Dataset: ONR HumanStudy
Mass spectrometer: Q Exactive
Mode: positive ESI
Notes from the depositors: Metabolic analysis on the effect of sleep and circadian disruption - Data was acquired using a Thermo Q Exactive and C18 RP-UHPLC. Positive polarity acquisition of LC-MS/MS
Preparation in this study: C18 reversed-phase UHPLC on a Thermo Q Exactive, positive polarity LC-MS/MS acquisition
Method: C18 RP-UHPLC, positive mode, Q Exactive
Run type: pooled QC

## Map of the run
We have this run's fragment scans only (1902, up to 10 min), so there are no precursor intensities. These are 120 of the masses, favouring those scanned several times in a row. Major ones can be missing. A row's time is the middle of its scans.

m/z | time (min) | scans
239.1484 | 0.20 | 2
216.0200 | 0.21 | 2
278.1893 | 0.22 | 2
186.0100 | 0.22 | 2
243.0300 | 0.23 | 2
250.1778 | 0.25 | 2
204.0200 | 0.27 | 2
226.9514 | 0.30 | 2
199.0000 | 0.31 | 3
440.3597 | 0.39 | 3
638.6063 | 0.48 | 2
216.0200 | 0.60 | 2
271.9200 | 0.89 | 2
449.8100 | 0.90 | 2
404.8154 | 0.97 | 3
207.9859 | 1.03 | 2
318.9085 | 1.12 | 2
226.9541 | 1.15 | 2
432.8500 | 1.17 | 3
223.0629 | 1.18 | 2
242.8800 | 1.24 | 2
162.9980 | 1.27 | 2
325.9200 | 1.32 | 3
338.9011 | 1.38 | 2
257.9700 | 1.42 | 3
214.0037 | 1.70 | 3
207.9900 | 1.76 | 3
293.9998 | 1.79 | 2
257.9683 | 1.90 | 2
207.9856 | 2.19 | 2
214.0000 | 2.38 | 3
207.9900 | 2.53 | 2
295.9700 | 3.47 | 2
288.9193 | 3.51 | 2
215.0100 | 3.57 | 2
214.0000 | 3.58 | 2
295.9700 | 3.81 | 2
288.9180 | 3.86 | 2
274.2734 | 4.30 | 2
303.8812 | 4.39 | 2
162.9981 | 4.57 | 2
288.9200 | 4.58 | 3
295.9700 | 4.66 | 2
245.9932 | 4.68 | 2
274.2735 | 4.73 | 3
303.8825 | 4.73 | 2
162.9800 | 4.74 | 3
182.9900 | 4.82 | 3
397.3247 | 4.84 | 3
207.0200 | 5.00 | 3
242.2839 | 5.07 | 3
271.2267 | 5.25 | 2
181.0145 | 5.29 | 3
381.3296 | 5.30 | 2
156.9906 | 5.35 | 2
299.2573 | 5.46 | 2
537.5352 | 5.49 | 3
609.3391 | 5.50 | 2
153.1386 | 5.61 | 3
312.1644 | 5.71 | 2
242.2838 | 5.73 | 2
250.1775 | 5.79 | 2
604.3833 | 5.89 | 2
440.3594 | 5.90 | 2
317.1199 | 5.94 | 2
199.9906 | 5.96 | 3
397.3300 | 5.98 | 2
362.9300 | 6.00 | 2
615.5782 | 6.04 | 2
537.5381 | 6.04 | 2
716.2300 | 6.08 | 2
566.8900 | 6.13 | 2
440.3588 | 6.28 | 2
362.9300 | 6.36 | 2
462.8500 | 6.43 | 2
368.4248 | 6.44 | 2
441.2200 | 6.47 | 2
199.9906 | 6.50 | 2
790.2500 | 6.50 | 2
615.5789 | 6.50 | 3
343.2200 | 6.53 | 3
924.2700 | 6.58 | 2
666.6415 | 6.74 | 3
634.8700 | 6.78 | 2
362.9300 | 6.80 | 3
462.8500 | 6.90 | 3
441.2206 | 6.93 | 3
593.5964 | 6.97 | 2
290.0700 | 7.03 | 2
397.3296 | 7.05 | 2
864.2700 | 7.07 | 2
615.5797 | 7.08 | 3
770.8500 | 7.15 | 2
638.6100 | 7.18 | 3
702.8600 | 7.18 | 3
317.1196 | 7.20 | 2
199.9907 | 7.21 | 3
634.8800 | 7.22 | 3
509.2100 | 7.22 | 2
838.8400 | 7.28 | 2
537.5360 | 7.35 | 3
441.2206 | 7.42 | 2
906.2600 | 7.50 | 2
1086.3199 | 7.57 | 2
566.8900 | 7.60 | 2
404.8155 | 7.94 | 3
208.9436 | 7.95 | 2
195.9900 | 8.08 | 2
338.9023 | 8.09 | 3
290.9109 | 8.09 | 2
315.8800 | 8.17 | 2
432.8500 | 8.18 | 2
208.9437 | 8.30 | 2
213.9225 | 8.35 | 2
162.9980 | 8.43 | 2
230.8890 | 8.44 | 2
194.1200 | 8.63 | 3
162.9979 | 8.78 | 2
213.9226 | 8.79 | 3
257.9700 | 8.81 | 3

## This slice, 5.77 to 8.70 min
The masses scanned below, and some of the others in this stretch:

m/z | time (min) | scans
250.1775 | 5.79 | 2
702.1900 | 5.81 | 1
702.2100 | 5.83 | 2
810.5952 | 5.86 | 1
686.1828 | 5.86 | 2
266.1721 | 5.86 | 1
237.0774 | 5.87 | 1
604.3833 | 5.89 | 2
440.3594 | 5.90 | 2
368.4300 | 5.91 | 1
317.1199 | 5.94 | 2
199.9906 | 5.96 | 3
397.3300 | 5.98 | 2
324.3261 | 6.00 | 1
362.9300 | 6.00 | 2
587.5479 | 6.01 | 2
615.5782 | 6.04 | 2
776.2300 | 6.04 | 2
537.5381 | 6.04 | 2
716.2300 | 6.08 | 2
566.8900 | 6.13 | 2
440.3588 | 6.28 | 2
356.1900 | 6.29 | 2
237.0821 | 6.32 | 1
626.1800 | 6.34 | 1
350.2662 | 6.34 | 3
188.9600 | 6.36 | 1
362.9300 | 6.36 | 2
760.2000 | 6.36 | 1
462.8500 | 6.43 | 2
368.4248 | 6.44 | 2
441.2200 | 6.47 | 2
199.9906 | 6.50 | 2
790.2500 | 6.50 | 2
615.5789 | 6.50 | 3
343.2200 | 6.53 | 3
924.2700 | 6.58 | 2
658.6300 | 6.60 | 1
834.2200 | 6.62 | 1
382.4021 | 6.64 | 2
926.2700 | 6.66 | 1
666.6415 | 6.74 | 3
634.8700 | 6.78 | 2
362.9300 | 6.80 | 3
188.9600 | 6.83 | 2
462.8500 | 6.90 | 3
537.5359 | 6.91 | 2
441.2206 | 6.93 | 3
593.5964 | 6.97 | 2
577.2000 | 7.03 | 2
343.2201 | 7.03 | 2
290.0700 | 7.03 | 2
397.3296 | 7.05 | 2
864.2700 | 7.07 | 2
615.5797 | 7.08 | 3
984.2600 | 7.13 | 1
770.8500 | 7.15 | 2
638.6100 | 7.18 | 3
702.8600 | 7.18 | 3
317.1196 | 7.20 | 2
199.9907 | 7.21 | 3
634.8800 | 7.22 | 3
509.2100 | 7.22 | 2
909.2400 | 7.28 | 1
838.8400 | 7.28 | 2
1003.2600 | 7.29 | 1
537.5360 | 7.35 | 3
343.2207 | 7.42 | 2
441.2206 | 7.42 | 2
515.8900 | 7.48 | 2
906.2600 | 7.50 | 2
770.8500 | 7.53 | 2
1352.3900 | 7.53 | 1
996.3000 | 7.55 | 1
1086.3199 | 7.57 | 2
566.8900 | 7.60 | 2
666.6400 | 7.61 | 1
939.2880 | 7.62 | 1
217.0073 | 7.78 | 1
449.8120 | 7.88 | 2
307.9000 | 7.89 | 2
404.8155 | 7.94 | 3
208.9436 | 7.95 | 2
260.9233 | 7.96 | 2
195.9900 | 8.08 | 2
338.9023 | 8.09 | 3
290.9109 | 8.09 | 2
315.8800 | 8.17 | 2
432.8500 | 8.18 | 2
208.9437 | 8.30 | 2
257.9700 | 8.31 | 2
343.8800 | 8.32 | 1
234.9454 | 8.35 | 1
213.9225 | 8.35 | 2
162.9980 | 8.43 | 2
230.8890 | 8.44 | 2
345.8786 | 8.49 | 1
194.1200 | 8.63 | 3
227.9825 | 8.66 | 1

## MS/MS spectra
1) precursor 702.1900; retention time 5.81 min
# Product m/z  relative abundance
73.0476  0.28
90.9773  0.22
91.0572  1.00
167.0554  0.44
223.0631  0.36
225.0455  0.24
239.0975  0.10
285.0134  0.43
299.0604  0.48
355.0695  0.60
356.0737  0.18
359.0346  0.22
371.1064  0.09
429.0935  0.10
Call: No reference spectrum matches. No confident formula.

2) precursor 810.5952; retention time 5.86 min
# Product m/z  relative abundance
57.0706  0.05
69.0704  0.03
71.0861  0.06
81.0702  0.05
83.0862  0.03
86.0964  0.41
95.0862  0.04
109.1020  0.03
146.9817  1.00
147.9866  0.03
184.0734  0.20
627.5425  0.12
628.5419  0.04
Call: Tentative composition C46H85NO8P+. A better scan would help confirm this. Much of the strong signal is not assigned to this ion.

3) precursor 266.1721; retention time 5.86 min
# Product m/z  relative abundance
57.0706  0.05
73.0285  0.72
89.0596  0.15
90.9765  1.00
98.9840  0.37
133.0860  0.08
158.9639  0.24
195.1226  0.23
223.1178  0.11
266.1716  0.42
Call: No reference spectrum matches. No confident formula.

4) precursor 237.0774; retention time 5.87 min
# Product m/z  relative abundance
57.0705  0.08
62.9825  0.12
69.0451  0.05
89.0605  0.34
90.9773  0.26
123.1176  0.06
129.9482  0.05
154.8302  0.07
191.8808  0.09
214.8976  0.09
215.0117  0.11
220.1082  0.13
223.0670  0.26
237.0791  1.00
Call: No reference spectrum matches. No confident formula.

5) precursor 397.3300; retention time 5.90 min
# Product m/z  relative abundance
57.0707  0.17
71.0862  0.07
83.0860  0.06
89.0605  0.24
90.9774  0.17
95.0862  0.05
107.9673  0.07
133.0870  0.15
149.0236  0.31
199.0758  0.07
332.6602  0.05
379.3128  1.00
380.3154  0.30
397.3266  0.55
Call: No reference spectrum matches. No confident formula.

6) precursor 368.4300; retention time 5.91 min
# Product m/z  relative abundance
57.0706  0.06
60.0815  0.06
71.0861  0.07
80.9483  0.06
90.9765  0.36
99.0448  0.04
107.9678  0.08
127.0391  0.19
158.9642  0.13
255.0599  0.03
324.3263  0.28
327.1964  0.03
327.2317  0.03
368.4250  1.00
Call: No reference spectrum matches. No confident formula.

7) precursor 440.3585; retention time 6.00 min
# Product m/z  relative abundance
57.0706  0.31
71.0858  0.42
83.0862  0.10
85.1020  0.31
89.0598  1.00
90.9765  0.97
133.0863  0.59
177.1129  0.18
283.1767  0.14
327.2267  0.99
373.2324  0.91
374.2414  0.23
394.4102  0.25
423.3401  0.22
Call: Likely formula C22H46O7 ([M+NH4]+, ion C22H50NO7+).

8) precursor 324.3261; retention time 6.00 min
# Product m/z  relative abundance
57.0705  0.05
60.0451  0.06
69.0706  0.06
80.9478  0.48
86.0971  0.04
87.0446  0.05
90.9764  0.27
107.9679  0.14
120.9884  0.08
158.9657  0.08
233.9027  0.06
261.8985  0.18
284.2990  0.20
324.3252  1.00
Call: The ion is C21H42NO+. A better scan would help confirm this. Much of the strong signal is not assigned to this ion.

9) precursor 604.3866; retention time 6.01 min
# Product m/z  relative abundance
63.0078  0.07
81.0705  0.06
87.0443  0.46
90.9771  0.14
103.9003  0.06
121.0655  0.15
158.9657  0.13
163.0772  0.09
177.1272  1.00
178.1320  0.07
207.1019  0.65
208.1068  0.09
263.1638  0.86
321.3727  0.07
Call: Tentatively Cc1cc(CCC(=O)OCCOCCOCCOC(=O)CCc2cc(C)c(O)c(C(C)(C)C)c2)cc(C(C)(C)C)c1O (C34H50O8, [M+NH4]+). Estimated probability 0.65.
Assigned peaks: m/z 63.0078 CH3O3+; m/z 81.0705 C6H9+; m/z 87.0443 C4H7O2+; m/z 121.0655 C8H9O+; m/z 177.1272 C12H17O+; m/z 207.1019 C12H15O3+; m/z 263.1638 C16H23O3+
Chance of each structure for C34H50O8 [M+NH4]+: Cc1cc(CCC(=O)OCCOCCOCCOC(=O)CCc2cc(C)c(O)c(C(C)(C)C)c2)cc(C(C)(C)C)c1O (0.65); other (0.35)

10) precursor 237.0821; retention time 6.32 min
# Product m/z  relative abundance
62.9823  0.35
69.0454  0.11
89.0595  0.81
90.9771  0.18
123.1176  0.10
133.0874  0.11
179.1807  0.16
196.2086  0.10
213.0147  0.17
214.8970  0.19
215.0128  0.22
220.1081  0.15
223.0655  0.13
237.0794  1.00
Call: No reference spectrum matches. No confident formula.

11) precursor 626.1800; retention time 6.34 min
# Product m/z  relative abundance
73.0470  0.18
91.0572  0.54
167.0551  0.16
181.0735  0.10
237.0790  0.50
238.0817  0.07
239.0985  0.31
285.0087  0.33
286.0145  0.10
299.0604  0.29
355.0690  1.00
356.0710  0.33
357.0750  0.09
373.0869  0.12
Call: Likely siloxane background ion. Estimated probability 0.95.

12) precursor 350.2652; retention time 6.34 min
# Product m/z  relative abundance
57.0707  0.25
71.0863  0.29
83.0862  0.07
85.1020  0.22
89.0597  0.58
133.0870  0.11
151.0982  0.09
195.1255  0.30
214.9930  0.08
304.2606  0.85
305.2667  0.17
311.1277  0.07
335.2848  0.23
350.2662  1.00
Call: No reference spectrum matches. No confident formula. Neutral losses: CH2O2 to 304.2606.

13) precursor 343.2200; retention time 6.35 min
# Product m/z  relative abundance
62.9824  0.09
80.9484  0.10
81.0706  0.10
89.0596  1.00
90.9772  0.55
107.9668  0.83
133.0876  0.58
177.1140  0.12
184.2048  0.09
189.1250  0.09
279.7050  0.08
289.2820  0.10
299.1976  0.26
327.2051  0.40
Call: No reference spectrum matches. No confident formula.

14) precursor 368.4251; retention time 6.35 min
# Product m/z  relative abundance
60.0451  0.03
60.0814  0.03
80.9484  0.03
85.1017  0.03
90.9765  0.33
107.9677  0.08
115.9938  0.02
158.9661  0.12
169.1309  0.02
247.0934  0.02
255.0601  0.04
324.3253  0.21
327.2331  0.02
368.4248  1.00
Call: Tentative composition C25H54N+. A better scan would help confirm this.

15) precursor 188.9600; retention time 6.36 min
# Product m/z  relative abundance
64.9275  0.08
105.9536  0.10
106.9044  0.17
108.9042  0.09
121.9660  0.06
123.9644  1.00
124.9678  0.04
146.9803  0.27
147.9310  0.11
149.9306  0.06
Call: Likely inorganic or metal-containing ion. Estimated probability 0.80.

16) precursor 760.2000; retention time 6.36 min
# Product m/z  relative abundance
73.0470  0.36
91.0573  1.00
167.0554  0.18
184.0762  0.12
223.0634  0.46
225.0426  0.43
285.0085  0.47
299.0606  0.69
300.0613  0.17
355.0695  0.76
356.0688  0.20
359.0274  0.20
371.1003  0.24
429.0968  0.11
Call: Likely siloxane background ion. Estimated probability 0.95.

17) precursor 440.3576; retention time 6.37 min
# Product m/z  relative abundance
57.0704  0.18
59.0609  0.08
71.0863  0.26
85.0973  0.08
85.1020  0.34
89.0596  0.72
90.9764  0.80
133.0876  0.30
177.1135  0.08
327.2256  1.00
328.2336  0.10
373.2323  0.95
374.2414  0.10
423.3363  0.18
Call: Tentative composition C22H50NO7+.

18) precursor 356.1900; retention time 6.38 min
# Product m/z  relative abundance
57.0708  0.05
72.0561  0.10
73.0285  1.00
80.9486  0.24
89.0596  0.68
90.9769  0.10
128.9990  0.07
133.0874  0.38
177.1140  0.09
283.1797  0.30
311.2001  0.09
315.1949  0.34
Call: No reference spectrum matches. No confident formula.

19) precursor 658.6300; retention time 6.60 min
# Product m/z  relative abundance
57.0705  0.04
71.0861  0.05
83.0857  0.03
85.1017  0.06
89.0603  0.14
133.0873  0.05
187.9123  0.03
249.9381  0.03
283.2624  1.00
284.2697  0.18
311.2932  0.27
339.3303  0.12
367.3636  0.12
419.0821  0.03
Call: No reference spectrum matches. Candidate ion formulas, none certain: C40H84NO5+, score 0.19.

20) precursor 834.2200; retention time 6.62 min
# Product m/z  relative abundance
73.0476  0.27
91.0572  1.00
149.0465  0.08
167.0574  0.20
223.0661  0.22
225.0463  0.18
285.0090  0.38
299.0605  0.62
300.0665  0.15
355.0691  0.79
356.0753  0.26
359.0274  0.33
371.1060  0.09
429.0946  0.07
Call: Likely siloxane background ion. Estimated probability 0.95.

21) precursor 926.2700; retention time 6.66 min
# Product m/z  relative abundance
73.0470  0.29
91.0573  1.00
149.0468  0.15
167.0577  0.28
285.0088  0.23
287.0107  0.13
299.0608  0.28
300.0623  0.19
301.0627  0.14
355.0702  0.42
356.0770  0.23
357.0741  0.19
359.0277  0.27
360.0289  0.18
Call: Likely siloxane background ion. Estimated probability 0.95.

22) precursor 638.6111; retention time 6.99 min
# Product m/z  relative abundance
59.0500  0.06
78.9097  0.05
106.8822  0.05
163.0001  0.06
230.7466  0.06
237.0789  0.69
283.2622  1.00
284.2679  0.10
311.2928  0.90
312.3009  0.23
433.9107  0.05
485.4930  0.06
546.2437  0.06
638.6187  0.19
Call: Tentative composition C40H80NO4+. Estimated probability 0.85.
Assigned peaks: m/z 59.0500 C3H7O+; m/z 283.2622 C18H35O2+; m/z 311.2928 C20H39O2+; m/z 485.4930 C31H65O3+ (C9H15NO lost)

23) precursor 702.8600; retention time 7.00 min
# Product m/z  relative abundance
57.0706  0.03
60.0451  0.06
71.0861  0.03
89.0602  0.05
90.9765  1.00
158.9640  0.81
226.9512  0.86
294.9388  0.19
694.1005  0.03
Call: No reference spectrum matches. No confident formula.

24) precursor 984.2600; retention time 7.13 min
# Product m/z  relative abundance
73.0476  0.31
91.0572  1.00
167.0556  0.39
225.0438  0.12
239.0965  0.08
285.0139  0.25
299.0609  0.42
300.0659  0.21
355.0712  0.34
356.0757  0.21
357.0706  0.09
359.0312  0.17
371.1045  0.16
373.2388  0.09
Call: Likely siloxane background ion. Estimated probability 0.95.

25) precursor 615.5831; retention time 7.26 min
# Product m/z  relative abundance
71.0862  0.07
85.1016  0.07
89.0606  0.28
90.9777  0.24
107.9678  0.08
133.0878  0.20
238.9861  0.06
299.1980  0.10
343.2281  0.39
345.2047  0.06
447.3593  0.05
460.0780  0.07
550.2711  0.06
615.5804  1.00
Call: Tentative composition C38H76N2NaO2+. Another ion of the same compound would help confirm this.

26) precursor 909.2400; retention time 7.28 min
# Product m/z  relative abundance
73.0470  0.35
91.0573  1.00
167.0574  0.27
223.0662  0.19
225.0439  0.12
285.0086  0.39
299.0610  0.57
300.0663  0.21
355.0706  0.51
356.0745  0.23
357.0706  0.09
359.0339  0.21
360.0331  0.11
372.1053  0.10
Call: Likely siloxane background ion. Estimated probability 0.95.

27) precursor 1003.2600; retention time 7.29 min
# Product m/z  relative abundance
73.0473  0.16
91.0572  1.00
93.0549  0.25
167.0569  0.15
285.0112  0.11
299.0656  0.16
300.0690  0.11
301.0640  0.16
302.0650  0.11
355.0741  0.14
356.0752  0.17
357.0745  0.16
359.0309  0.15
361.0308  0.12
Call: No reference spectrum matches. No confident formula.

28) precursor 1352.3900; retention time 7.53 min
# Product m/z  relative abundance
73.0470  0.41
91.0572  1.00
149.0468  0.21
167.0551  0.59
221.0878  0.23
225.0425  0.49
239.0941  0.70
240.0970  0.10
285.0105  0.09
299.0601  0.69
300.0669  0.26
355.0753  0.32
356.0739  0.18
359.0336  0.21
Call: Likely siloxane background ion. Estimated probability 0.95.

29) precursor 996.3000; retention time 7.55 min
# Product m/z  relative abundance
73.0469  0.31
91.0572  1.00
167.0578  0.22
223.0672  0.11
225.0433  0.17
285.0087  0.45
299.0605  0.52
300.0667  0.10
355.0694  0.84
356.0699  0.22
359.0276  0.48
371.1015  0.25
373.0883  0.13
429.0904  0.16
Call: Likely siloxane background ion. Estimated probability 0.95.

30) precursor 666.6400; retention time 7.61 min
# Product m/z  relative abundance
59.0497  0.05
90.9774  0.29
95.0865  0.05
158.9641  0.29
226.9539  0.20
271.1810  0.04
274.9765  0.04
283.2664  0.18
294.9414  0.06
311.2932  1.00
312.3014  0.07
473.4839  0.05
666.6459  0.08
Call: Tentatively dimethylbis[2-(octadecanoyloxy)ethyl]azanium, CCCCCCCCCCCCCCCCCC(=O)OCC[N+](C)(C)CCOC(=O)CCCCCCCCCCCCCCCCC or a related isomer (C42H84NO4, [M]+). Estimated probability 0.52.
Assigned peaks: m/z 59.0497 C3H7O+; m/z 95.0865 C7H11+; m/z 311.2932 C20H39O2+; m/z 666.6459 C42H84NO4+ precursor

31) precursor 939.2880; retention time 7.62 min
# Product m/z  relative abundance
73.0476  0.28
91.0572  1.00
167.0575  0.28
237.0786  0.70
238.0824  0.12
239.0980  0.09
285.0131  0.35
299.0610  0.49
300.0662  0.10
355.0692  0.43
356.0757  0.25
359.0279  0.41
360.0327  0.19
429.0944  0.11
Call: Likely siloxane background ion. Estimated probability 0.95.

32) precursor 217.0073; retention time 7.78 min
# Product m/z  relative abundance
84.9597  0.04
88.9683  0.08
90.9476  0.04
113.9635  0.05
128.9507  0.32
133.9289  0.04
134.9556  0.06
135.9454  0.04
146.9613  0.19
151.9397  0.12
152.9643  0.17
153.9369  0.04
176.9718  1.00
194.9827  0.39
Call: Likely inorganic or metal-containing ion. Estimated probability 0.80.

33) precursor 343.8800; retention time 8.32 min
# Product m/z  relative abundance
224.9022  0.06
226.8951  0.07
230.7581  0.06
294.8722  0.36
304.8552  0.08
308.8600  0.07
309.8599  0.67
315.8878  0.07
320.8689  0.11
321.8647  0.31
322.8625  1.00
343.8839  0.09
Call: Likely inorganic or metal-containing ion. Estimated probability 0.80.

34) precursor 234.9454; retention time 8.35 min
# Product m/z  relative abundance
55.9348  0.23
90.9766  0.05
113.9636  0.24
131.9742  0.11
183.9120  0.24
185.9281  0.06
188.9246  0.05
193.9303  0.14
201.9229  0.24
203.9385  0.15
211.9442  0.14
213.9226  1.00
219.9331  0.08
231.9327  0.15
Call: Likely inorganic or metal-containing ion. Estimated probability 0.80.

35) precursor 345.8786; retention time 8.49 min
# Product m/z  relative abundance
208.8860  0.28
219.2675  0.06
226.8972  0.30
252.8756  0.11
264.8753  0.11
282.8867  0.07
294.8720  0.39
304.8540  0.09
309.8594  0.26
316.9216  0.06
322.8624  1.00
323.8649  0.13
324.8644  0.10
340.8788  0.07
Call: Likely inorganic or metal-containing ion. Estimated probability 0.80.

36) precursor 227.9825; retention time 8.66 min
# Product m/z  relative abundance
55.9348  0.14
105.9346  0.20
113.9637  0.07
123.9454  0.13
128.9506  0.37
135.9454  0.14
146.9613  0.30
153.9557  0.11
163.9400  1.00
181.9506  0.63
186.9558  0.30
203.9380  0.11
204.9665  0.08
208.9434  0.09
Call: Likely inorganic or metal-containing ion. Estimated probability 0.80.

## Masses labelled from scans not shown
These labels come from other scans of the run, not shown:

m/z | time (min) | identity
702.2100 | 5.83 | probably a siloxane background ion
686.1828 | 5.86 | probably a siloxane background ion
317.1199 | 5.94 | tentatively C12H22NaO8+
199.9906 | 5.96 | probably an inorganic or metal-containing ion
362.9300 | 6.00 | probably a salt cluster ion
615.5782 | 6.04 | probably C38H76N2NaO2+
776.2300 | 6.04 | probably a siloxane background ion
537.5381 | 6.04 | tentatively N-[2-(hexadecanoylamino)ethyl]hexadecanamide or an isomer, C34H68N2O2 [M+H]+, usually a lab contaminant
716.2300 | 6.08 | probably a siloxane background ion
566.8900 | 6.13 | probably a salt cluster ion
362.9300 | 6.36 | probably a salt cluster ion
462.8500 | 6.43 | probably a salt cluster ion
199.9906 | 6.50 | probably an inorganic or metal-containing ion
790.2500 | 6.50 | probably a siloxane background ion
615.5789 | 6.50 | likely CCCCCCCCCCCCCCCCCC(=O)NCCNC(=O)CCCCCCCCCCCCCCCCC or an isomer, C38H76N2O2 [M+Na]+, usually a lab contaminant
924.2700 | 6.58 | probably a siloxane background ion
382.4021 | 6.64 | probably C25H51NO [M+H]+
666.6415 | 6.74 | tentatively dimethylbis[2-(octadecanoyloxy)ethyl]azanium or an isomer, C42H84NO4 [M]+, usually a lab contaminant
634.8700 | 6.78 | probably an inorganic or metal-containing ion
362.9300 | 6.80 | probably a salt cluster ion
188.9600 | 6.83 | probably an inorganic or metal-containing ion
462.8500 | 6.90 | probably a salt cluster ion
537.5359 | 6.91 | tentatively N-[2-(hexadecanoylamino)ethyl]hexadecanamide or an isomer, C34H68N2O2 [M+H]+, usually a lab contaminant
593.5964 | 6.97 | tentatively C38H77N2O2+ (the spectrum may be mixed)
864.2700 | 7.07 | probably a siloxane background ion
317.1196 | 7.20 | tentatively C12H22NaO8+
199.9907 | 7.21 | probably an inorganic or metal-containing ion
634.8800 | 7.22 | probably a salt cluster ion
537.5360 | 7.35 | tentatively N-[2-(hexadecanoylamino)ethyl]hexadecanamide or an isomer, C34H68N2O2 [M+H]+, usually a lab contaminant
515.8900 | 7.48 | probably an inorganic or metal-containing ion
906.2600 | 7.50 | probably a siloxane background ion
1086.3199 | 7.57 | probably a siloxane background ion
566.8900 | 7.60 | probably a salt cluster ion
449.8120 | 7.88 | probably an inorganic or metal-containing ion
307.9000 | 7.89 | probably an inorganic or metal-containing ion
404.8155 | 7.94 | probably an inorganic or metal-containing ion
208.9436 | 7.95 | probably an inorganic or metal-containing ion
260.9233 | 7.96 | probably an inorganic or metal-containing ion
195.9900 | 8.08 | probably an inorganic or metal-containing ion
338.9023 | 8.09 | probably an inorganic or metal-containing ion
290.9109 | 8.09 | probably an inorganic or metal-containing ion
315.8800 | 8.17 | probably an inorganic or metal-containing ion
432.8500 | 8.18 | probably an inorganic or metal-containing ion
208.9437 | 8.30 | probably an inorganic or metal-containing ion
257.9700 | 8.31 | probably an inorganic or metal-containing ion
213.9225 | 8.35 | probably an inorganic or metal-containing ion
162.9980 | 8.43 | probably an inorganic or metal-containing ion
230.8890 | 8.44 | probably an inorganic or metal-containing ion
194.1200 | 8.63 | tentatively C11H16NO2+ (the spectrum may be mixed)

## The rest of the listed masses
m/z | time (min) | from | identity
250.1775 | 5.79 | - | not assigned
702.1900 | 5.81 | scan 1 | not assigned
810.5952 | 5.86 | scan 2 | tentatively C46H85NO8P+ (the spectrum may be mixed)
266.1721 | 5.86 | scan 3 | not assigned
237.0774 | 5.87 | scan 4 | not assigned
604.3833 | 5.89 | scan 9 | tentatively Cc1cc(CCC(=O)OCCOCCOCCOC(=O)CCc2cc(C)c(O)c(C(C)(C)C)c2)cc(C(C)(C)C)c1O, C34H50O8 [M+NH4]+, usually a lab contaminant
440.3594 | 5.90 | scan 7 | probably C22H46O7 [M+NH4]+
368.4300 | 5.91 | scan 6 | not assigned
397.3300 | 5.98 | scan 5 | not assigned
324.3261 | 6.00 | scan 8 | probably C21H42NO+ (the spectrum may be mixed)
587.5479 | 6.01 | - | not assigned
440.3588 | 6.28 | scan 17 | tentatively C22H50NO7+
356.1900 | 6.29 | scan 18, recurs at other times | not assigned (perhaps background, or a peak's tail)
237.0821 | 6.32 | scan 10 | not assigned
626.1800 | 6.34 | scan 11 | probably a siloxane background ion
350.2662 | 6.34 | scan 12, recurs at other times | not assigned (perhaps background, or a peak's tail)
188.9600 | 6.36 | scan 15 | probably an inorganic or metal-containing ion
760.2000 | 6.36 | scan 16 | probably a siloxane background ion
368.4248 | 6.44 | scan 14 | tentatively C25H54N+
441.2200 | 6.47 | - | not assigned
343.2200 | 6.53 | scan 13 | not assigned
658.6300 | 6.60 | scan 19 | not assigned
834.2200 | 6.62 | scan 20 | probably a siloxane background ion
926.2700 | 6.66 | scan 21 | probably a siloxane background ion
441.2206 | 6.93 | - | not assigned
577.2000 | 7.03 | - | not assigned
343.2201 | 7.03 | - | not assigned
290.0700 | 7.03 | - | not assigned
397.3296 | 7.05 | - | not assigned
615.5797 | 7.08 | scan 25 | tentatively C38H76N2NaO2+
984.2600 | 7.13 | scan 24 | probably a siloxane background ion
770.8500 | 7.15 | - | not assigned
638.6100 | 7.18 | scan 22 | tentatively C40H80NO4+
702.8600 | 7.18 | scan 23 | not assigned
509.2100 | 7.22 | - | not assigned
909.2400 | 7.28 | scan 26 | probably a siloxane background ion
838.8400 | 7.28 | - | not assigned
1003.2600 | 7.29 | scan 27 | not assigned
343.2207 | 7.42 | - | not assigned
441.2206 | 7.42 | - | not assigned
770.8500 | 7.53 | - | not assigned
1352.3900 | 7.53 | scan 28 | probably a siloxane background ion
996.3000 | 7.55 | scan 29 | probably a siloxane background ion
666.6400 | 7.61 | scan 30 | tentatively dimethylbis[2-(octadecanoyloxy)ethyl]azanium or an isomer, C42H84NO4 [M]+, usually a lab contaminant
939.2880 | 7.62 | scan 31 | probably a siloxane background ion
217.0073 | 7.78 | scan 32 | probably an inorganic or metal-containing ion
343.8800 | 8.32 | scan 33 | probably an inorganic or metal-containing ion
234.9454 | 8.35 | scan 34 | probably an inorganic or metal-containing ion
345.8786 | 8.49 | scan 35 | probably an inorganic or metal-containing ion
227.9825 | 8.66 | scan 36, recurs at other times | probably an inorganic or metal-containing ion (perhaps background, or a peak's tail)